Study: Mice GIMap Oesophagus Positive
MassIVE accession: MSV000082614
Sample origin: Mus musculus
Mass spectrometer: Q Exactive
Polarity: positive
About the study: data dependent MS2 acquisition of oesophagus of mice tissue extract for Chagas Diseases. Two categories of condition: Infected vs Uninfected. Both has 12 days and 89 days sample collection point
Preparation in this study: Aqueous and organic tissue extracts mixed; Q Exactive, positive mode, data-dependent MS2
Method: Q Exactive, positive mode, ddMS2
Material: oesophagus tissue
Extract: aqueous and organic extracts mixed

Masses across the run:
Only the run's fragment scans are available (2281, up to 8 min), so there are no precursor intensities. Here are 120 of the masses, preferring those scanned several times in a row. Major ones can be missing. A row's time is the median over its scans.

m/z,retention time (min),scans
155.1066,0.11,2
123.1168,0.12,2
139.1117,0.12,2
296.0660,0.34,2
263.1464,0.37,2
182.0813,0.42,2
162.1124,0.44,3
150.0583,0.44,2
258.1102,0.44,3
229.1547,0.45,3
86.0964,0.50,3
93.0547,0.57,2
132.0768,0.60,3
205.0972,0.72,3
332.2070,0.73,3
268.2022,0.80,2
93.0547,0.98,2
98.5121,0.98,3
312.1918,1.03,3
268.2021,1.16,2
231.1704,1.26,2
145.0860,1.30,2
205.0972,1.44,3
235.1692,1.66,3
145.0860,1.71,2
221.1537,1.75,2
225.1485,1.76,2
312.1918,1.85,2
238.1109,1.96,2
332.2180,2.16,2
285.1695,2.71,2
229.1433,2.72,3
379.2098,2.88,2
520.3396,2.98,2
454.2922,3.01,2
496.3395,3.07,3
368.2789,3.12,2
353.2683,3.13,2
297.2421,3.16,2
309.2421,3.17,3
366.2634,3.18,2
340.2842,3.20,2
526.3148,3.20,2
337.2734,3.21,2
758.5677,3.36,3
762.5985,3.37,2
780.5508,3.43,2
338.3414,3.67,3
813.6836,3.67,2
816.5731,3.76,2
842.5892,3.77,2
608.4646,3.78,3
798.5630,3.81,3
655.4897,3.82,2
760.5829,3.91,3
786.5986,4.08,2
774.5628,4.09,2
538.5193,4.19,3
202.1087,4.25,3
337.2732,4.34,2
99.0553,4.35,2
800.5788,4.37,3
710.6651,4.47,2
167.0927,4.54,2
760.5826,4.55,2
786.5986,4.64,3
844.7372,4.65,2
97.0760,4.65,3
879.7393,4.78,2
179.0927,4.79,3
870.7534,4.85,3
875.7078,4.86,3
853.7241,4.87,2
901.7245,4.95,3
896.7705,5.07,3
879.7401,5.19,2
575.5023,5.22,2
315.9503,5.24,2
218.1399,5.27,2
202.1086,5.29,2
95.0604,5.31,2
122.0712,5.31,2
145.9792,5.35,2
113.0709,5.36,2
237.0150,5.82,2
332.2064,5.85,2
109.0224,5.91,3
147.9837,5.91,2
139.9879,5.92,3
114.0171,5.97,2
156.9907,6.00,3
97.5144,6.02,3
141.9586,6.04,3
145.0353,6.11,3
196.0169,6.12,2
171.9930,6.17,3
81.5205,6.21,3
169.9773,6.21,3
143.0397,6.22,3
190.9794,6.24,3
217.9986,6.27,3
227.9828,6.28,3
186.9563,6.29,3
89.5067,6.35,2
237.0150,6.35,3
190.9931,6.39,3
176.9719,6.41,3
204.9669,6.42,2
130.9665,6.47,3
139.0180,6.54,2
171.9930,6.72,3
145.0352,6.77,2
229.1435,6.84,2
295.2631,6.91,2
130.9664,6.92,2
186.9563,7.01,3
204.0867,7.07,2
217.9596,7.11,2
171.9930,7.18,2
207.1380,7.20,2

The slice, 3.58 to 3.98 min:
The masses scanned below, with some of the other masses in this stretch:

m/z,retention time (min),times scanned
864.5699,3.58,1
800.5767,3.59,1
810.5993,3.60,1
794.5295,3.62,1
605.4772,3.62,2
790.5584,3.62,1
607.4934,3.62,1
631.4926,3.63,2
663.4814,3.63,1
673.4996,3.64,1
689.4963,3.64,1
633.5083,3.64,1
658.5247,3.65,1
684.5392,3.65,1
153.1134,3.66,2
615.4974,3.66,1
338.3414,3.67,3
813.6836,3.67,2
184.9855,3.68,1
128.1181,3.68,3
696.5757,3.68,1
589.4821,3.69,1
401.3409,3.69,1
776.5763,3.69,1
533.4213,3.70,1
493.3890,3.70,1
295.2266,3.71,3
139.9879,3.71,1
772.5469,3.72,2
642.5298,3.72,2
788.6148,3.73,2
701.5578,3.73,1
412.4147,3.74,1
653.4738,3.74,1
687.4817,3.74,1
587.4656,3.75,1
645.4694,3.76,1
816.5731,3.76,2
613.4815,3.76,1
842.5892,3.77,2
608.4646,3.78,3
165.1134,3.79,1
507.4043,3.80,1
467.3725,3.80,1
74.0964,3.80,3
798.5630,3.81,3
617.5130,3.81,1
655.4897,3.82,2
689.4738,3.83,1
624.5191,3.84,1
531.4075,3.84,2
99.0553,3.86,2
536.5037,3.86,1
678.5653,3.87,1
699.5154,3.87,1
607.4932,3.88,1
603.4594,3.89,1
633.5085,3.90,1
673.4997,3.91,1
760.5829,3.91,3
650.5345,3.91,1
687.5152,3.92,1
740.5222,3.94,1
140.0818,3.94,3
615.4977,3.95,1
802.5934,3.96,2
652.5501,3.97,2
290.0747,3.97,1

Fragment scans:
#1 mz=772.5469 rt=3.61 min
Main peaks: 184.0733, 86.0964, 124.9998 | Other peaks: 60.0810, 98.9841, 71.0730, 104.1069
Likely the lipid PC 34:3;O (C42H78NO9P, [M+H]+).
Fragment ions: 60.0810: C3H10N+; 86.0964: C5H12N+; 98.9841: H4O4P+; 124.9998: C2H6O4P+; 184.0733: C5H15NO4P+

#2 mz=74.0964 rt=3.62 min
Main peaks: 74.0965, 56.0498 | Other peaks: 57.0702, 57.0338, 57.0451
Best ion formula, uncertain: C4H12N+.

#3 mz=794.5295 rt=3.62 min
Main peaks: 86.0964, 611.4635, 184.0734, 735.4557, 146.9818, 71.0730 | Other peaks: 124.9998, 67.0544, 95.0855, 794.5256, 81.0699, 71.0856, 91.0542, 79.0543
Likely the lipid PC 34:3;O (C42H78NO9P, [M+Na]+). This ion alone may not settle the call.
Fragment ions: 67.0544: C5H7+; 71.0856: C5H11+; 79.0543: C6H7+; 81.0699: C6H9+; 86.0964: C5H12N+; 91.0542: C7H7+; 95.0855: C7H11+; 146.9818: C2H5NaO4P+; 735.4557: C39H69NaO9P+ (C3H9N lost); 794.5256: precursor

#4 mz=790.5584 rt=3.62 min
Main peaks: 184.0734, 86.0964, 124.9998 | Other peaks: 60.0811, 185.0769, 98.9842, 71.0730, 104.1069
A weak lead: PC 34:2;O2, C42H80NO10P, [M+H]+.
Fragment ions: 60.0811: C3H10N+; 86.0964: C5H12N+; 124.9998: C2H6O4P+; 184.0734: C5H15NO4P+

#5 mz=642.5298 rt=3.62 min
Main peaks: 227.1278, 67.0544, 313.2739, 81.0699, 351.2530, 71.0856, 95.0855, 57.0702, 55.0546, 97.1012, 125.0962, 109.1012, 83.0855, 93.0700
Ion C37H72NO7+, likely [M+NH4]+ of C37H68O7; structure open.
Fragment ions: 55.0546: C4H7+; 57.0702: C4H9+; 67.0544: C5H7+; 71.0856: C5H11+; 81.0699: C6H9+; 83.0855: C6H11+; 93.0700: C7H9+; 95.0855: C7H11+; 97.1012: C7H13+; 109.1012: C8H13+; 125.0962: C8H13O+; 227.1278: C12H19O4+; 313.2739: C19H37O3+; 351.2530: C21H35O4+

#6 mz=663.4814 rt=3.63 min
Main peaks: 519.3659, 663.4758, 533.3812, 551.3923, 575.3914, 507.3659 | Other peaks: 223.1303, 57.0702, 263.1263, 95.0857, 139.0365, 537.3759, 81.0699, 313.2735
Low-mass fragments fit 95.0857 C7H11+, 81.0699 C6H9+, 57.0702 C4H9+. No confident formula. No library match.

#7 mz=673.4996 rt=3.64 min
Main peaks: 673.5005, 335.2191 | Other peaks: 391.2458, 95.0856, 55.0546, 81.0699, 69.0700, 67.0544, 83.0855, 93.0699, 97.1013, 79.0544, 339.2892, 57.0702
Best ion formula, uncertain: C39H70NaO7+.
Fragment ions: 55.0546: C4H7+; 57.0702: C4H9+; 67.0544: C5H7+; 69.0700: C5H9+; 79.0544: C6H7+; 81.0699: C6H9+; 83.0855: C6H11+; 93.0699: C7H9+; 95.0856: C7H11+; 97.1013: C7H13+; 335.2191: C18H32NaO4+; 339.2892: C21H39O3+; 391.2458: C21H36NaO5+; 673.5005: precursor

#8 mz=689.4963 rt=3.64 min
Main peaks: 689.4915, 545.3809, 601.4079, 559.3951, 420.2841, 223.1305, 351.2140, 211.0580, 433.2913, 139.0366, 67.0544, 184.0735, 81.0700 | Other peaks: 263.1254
Low-mass fragments fit 81.0700 C6H9+, 67.0544 C5H7+. Formula candidates: C39H70NaO8+, score 0.44. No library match.

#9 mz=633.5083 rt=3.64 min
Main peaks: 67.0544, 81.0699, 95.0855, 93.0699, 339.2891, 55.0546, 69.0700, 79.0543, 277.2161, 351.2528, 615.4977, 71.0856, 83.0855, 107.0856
Best ion formula, uncertain: C39H69O6+.
Fragment ions: 55.0546: C4H7+; 67.0544: C5H7+; 69.0700: C5H9+; 71.0856: C5H11+; 79.0543: C6H7+; 81.0699: C6H9+; 83.0855: C6H11+; 93.0699: C7H9+; 95.0855: C7H11+; 107.0856: C8H11+; 277.2161: C18H29O2+; 339.2891: C21H39O3+; 351.2528: C21H35O4+; 615.4977: C39H67O5+ (H2O lost)

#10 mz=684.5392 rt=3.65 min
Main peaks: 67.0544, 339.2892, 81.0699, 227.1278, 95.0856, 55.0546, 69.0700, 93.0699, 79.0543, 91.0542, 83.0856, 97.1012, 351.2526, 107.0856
Best ion formula, uncertain: C39H74NO8+.
Fragment ions: 55.0546: C4H7+; 67.0544: C5H7+; 69.0700: C5H9+; 79.0543: C6H7+; 81.0699: C6H9+; 83.0856: C6H11+; 91.0542: C7H7+; 93.0699: C7H9+; 95.0856: C7H11+; 97.1012: C7H13+; 107.0856: C8H11+; 227.1278: C12H19O4+; 339.2892: C21H39O3+; 351.2526: C21H35O4+

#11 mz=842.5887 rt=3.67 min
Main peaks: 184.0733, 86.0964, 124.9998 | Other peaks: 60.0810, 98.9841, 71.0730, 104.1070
A weak lead: PC 38:4;O2, C46H84NO10P, [M+H]+.
Fragment ions: 60.0810: C3H10N+; 86.0964: C5H12N+; 98.9841: H4O4P+; 124.9998: C2H6O4P+; 184.0733: C5H15NO4P+

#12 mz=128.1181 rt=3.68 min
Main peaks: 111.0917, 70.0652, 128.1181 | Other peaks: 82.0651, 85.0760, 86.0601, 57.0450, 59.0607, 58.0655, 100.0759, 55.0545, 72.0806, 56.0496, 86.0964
Level 3: related to the [M+H]+ ion of 2-(Piperazin-1-yl)ethanamine, NCCN1CCNCC1, with -H2 (-2.0157 Da). So [M+H]+ of C6H13N3. The scaffold is a hypothesis.
Fragment ions: 56.0496: C3H6N+ (C3H8N2 lost); 58.0655: C3H8N+ (C3H6N2 lost); 70.0652: C4H8N+ (C2H6N2 lost); 72.0806: C4H10N+ (C2H4N2 lost); 82.0651: C5H8N+ (CH6N2 lost); 85.0760: C4H9N2+ (C2H5N lost); 111.0917: C6H11N2+ (NH3 lost); 128.1181: precursor

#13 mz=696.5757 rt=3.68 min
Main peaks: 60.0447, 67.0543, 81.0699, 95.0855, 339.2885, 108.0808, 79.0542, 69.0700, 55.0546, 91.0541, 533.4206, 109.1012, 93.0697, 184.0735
Formula candidates: C41H78NO7+, score 0.59. Top candidate: [M+H]+ of C41H77NO7. If C41H78NO7+: fragment formulas: 339.2885 C21H39O3+, 109.1012 C8H13+, 108.0808 C7H10N+, 95.0855 C7H11+, 93.0697 C7H9+, 91.0541 C7H7+, 81.0699 C6H9+, 79.0542 C6H7+, 69.0700 C5H9+, 67.0543 C5H7+, 60.0447 C2H6NO+, 55.0546 C4H7+. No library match.

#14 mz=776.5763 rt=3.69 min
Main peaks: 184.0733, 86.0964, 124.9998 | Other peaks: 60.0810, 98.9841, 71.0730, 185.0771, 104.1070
Ion C42H83NO9P+, likely [M+H]+ of C42H82NO9P; structure open. Class: Glycerophospholipids.
Fragment ions: 60.0810: C3H10N+; 86.0964: C5H12N+; 124.9998: C2H6O4P+; 184.0733: C5H15NO4P+

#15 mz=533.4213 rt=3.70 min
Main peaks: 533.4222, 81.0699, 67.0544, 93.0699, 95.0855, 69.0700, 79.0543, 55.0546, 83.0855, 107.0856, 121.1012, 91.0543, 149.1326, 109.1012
Best ion formula, uncertain: C33H57O5+.
Fragment ions: 55.0546: C4H7+; 67.0544: C5H7+; 69.0700: C5H9+; 79.0543: C6H7+; 81.0699: C6H9+; 83.0855: C6H11+; 91.0543: C7H7+; 93.0699: C7H9+; 95.0855: C7H11+; 107.0856: C8H11+; 109.1012: C8H13+; 121.1012: C9H13+; 149.1326: C11H17+; 533.4222: precursor

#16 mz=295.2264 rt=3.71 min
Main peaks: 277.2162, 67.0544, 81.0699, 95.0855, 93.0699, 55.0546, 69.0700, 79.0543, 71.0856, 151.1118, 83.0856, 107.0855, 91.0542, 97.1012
The ion is C18H31O3+.
Fragment ions: 55.0546: C4H7+; 67.0544: C5H7+; 69.0700: C5H9+; 71.0856: C5H11+; 79.0543: C6H7+; 81.0699: C6H9+; 83.0856: C6H11+; 91.0542: C7H7+; 93.0699: C7H9+; 95.0855: C7H11+; 97.1012: C7H13+; 107.0855: C8H11+; 151.1118: C10H15O+; 277.2162: C18H29O2+ (H2O lost)

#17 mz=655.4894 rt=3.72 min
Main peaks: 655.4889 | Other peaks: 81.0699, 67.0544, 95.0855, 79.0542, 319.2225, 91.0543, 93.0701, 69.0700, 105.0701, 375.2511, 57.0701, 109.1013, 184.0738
Best ion formula, uncertain: C39H68NaO6+.
Fragment ions: 57.0701: C4H9+; 67.0544: C5H7+; 69.0700: C5H9+; 79.0542: C6H7+; 81.0699: C6H9+; 91.0543: C7H7+; 93.0701: C7H9+; 95.0855: C7H11+; 105.0701: C8H9+; 109.1013: C8H13+; 375.2511: C21H36NaO4+; 655.4889: precursor

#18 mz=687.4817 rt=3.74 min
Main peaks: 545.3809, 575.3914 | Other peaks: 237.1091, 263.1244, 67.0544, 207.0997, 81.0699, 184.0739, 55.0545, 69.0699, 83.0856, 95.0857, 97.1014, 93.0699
Low-mass fragments fit 97.1014 C7H13+, 95.0857 C7H11+, 93.0699 C7H9+, 83.0856 C6H11+, 81.0699 C6H9+, 69.0699 C5H9+, 67.0544 C5H7+, 55.0545 C4H7+. Formula candidates: C39H68NaO8+, score 0.08. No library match.

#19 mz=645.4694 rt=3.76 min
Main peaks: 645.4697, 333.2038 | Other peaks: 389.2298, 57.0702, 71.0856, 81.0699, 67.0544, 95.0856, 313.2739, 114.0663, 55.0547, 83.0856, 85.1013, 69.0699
Ion C37H66NaO7+, likely [M+Na]+ of C37H66O7; structure open.
Fragment ions: 55.0547: C4H7+; 57.0702: C4H9+; 67.0544: C5H7+; 69.0699: C5H9+; 71.0856: C5H11+; 81.0699: C6H9+; 83.0856: C6H11+; 85.1013: C6H13+; 95.0856: C7H11+; 313.2739: C19H37O3+; 333.2038: C18H30NaO4+; 389.2298: C21H34NaO5+; 645.4697: precursor

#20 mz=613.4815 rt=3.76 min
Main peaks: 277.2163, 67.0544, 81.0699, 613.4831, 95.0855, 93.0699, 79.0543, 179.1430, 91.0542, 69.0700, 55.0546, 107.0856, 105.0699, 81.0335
Best ion formula, uncertain: C39H65O5+.
Fragment ions: 55.0546: C4H7+; 67.0544: C5H7+; 69.0700: C5H9+; 79.0543: C6H7+; 81.0335: C5H5O+; 81.0699: C6H9+; 91.0542: C7H7+; 93.0699: C7H9+; 95.0855: C7H11+; 105.0699: C8H9+; 107.0856: C8H11+; 179.1430: C12H19O+; 277.2163: C18H29O2+; 613.4831: precursor

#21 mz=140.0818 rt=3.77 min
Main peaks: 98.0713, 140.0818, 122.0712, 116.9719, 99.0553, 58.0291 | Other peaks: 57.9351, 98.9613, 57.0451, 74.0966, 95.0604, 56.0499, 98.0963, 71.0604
Ion C6H10N3O+, likely [M+H]+ of C6H9N3O; structure open. Class: Organonitrogen compounds.
Candidates, with the chance of each: N-(1-methylpyrazol-4-yl)acetamide, CC(=O)Nc1cnn(C)c1 as [M+H]+, p=6%; N-(3-methyl-1H-imidazol-3-ium-5-yl)acetamide, CC(=O)Nc1c[n+](C)c[nH]1 as [M+H]+, p=4%; not listed, p=90%
Fragment ions: 56.0499: C3H6N+ (C3H4N2O lost); 57.0451: C2H5N2+ (C4H5NO lost); 58.0291: C2H4NO+ (C4H6N2 lost); 71.0604: C3H7N2+ (C3H3NO lost); 95.0604: C5H7N2+ (CH3NO lost); 98.0713: C4H8N3+ (C2H2O lost); 99.0553: C4H7N2O+ (C2H3N lost); 122.0712: C6H8N3+ (H2O lost); 140.0818: precursor

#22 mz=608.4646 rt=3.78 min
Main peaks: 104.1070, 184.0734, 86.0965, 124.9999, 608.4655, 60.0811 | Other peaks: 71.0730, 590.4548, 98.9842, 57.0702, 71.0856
Level 3: LPC 24:0 | C32H66NO7P | [M+H]+.
Fragment ions: 60.0811: C3H10N+; 86.0965: C5H12N+; 98.9842: H4O4P+; 104.1070: C5H14NO+; 124.9999: C2H6O4P+; 184.0734: C5H15NO4P+; 590.4548: C32H65NO6P+ (H2O lost); 608.4655: precursor

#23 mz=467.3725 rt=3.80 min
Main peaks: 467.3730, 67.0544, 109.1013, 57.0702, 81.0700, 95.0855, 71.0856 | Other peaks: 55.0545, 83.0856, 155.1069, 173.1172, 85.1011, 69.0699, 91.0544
Best ion formula, uncertain: C28H51O5+.
Fragment ions: 55.0545: C4H7+; 57.0702: C4H9+; 67.0544: C5H7+; 69.0699: C5H9+; 71.0856: C5H11+; 81.0700: C6H9+; 83.0856: C6H11+; 85.1011: C6H13+; 91.0544: C7H7+; 95.0855: C7H11+; 109.1013: C8H13+; 155.1069: C9H15O2+; 173.1172: C9H17O3+; 467.3730: precursor

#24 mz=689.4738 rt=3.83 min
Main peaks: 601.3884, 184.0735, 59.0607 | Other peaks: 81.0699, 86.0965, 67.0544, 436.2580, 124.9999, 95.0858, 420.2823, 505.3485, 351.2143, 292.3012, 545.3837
Low-mass fragments fit 95.0858 C7H11+, 86.0965 C5H12N+, 81.0699 C6H9+, 67.0544 C5H7+, 59.0607 C2H7N2+. No confident formula. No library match.

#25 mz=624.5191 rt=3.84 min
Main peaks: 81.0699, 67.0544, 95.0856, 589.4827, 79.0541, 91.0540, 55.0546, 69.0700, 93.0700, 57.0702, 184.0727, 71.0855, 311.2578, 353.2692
Precursor loses H2O + NH3 to 589.4827. Formula candidates: C37H70NO6+, score 0.89. If C37H70NO6+: assigned product ions: 589.4827 C37H65O5+, 353.2692 C21H37O4+, 311.2578 C19H35O3+, 95.0856 C7H11+, 93.0700 C7H9+, 91.0540 C7H7+, 81.0699 C6H9+, 79.0541 C6H7+, 71.0855 C5H11+, 69.0700 C5H9+, 67.0544 C5H7+, 57.0702 C4H9+, 55.0546 C4H7+. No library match.

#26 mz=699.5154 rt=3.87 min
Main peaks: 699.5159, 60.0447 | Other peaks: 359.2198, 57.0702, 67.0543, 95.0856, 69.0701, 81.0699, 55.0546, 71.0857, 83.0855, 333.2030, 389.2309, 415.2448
Low-mass fragments fit 95.0856 C7H11+, 83.0855 C6H11+, 81.0699 C6H9+, 71.0857 C5H11+, 69.0701 C5H9+, 67.0543 C5H7+, 60.0447 C2H6NO+, 57.0702 C4H9+, 55.0546 C4H7+. No confident formula. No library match.

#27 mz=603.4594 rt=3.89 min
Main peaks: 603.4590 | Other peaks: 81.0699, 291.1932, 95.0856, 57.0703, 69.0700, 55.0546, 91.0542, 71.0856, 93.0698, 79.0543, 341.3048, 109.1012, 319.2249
Ion C37H63O6+, likely [M+H-2H2O]+ of C37H66O8; structure open.
Fragment ions: 55.0546: C4H7+; 57.0703: C4H9+; 69.0700: C5H9+; 71.0856: C5H11+; 79.0543: C6H7+; 81.0699: C6H9+; 91.0542: C7H7+; 93.0698: C7H9+; 95.0856: C7H11+; 109.1012: C8H13+; 341.3048: C21H41O3+; 603.4590: precursor

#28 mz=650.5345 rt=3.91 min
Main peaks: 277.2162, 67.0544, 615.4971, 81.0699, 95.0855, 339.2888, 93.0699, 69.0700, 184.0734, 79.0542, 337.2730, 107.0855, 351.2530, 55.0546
Precursor loses H2O + NH3 to 615.4971. Formula candidates: C39H72NO6+, score 0.88. If C39H72NO6+: assigned ions: 615.4971 C39H67O5+, 351.2530 C21H35O4+, 339.2888 C21H39O3+, 337.2730 C21H37O3+, 277.2162 C18H29O2+, 107.0855 C8H11+, 95.0855 C7H11+, 93.0699 C7H9+, 81.0699 C6H9+, 79.0542 C6H7+, 69.0700 C5H9+, 67.0544 C5H7+, 55.0546 C4H7+. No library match.

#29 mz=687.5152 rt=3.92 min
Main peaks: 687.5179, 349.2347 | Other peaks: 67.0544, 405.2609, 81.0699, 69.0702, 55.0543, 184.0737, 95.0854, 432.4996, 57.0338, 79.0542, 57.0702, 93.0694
Low-mass fragments fit 95.0854 C7H11+, 93.0694 C7H9+, 81.0699 C6H9+, 79.0542 C6H7+, 69.0702 C5H9+, 67.0544 C5H7+, 57.0702 C4H9+, 57.0338 C3H5O+, 55.0543 C4H7+. Formula candidates: C40H72NaO7+, score 0.18. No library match.

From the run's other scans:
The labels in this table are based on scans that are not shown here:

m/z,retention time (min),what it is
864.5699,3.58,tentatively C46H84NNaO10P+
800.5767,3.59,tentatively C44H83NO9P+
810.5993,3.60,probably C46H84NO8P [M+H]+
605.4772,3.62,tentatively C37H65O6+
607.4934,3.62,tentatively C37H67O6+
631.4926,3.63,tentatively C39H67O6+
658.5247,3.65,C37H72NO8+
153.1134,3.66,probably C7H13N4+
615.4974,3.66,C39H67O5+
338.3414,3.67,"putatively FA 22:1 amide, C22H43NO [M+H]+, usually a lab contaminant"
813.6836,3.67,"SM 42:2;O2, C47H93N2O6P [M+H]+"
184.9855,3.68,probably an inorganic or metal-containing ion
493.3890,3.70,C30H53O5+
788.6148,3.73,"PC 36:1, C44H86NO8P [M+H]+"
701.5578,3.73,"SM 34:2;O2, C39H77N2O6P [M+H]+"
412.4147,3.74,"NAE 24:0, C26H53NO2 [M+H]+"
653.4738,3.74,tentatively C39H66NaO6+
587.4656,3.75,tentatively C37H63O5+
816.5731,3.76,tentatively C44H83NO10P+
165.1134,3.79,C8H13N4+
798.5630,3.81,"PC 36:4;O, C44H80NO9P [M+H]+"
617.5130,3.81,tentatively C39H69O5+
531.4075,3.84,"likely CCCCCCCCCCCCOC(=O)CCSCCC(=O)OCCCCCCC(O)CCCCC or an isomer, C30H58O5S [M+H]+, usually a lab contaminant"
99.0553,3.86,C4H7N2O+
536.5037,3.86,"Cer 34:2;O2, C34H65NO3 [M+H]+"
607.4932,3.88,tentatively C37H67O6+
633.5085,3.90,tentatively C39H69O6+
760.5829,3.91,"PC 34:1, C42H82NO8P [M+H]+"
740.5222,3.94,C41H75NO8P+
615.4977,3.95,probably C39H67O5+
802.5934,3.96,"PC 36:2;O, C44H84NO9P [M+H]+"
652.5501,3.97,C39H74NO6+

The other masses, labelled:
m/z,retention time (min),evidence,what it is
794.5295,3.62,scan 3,"likely PC 34:3;O, C42H78NO9P [M+Na]+"
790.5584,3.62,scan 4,"tentatively PC 34:2;O2, C42H80NO10P [M+H]+"
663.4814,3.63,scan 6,not assigned
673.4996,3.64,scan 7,tentatively C39H70NaO7+
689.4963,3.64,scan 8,not assigned
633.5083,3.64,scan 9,tentatively C39H69O6+
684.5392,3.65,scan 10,tentatively C39H74NO8+
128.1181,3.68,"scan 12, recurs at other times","probably C6H13N3 [M+H]+ (perhaps background, or a peak's tail)"
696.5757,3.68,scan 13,not assigned
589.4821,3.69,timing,probably [M+H-2H2O]+ of the molecule that gives 642.5298 (C37H68O7)
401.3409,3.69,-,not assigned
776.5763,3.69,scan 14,probably C42H82NO9P [M+H]+
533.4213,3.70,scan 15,tentatively C33H57O5+
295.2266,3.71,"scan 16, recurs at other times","C18H31O3+ (perhaps background, or a peak's tail)"
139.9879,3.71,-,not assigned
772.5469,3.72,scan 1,"likely PC 34:3;O, C42H78NO9P [M+H]+"
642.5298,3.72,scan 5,probably C37H68O7 [M+NH4]+
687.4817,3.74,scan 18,not assigned
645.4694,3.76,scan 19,probably C37H66O7 [M+Na]+
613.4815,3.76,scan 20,tentatively C39H65O5+
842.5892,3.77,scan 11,"tentatively PC 38:4;O2, C46H84NO10P [M+H]+"
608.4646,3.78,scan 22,"LPC 24:0, C32H66NO7P [M+H]+"
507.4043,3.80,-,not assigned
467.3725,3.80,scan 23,tentatively C28H51O5+
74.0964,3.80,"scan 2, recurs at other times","tentatively C4H12N+ (perhaps background, or a peak's tail)"
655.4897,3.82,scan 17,tentatively C39H68NaO6+
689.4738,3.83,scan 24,not assigned
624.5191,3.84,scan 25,not assigned
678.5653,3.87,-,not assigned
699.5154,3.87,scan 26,not assigned
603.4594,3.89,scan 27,probably C37H66O8 [M+H-2H2O]+
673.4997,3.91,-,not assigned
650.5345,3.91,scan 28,not assigned
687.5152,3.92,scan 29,not assigned
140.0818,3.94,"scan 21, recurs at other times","probably C6H9N3O [M+H]+ (perhaps background, or a peak's tail)"
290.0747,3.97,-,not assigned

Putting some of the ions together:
- At 3.72 min, 2 masses probably come from one molecule, C37H68O7: 642.5298 [M+NH4]+ and 589.4821 [M+H-2H2O]+.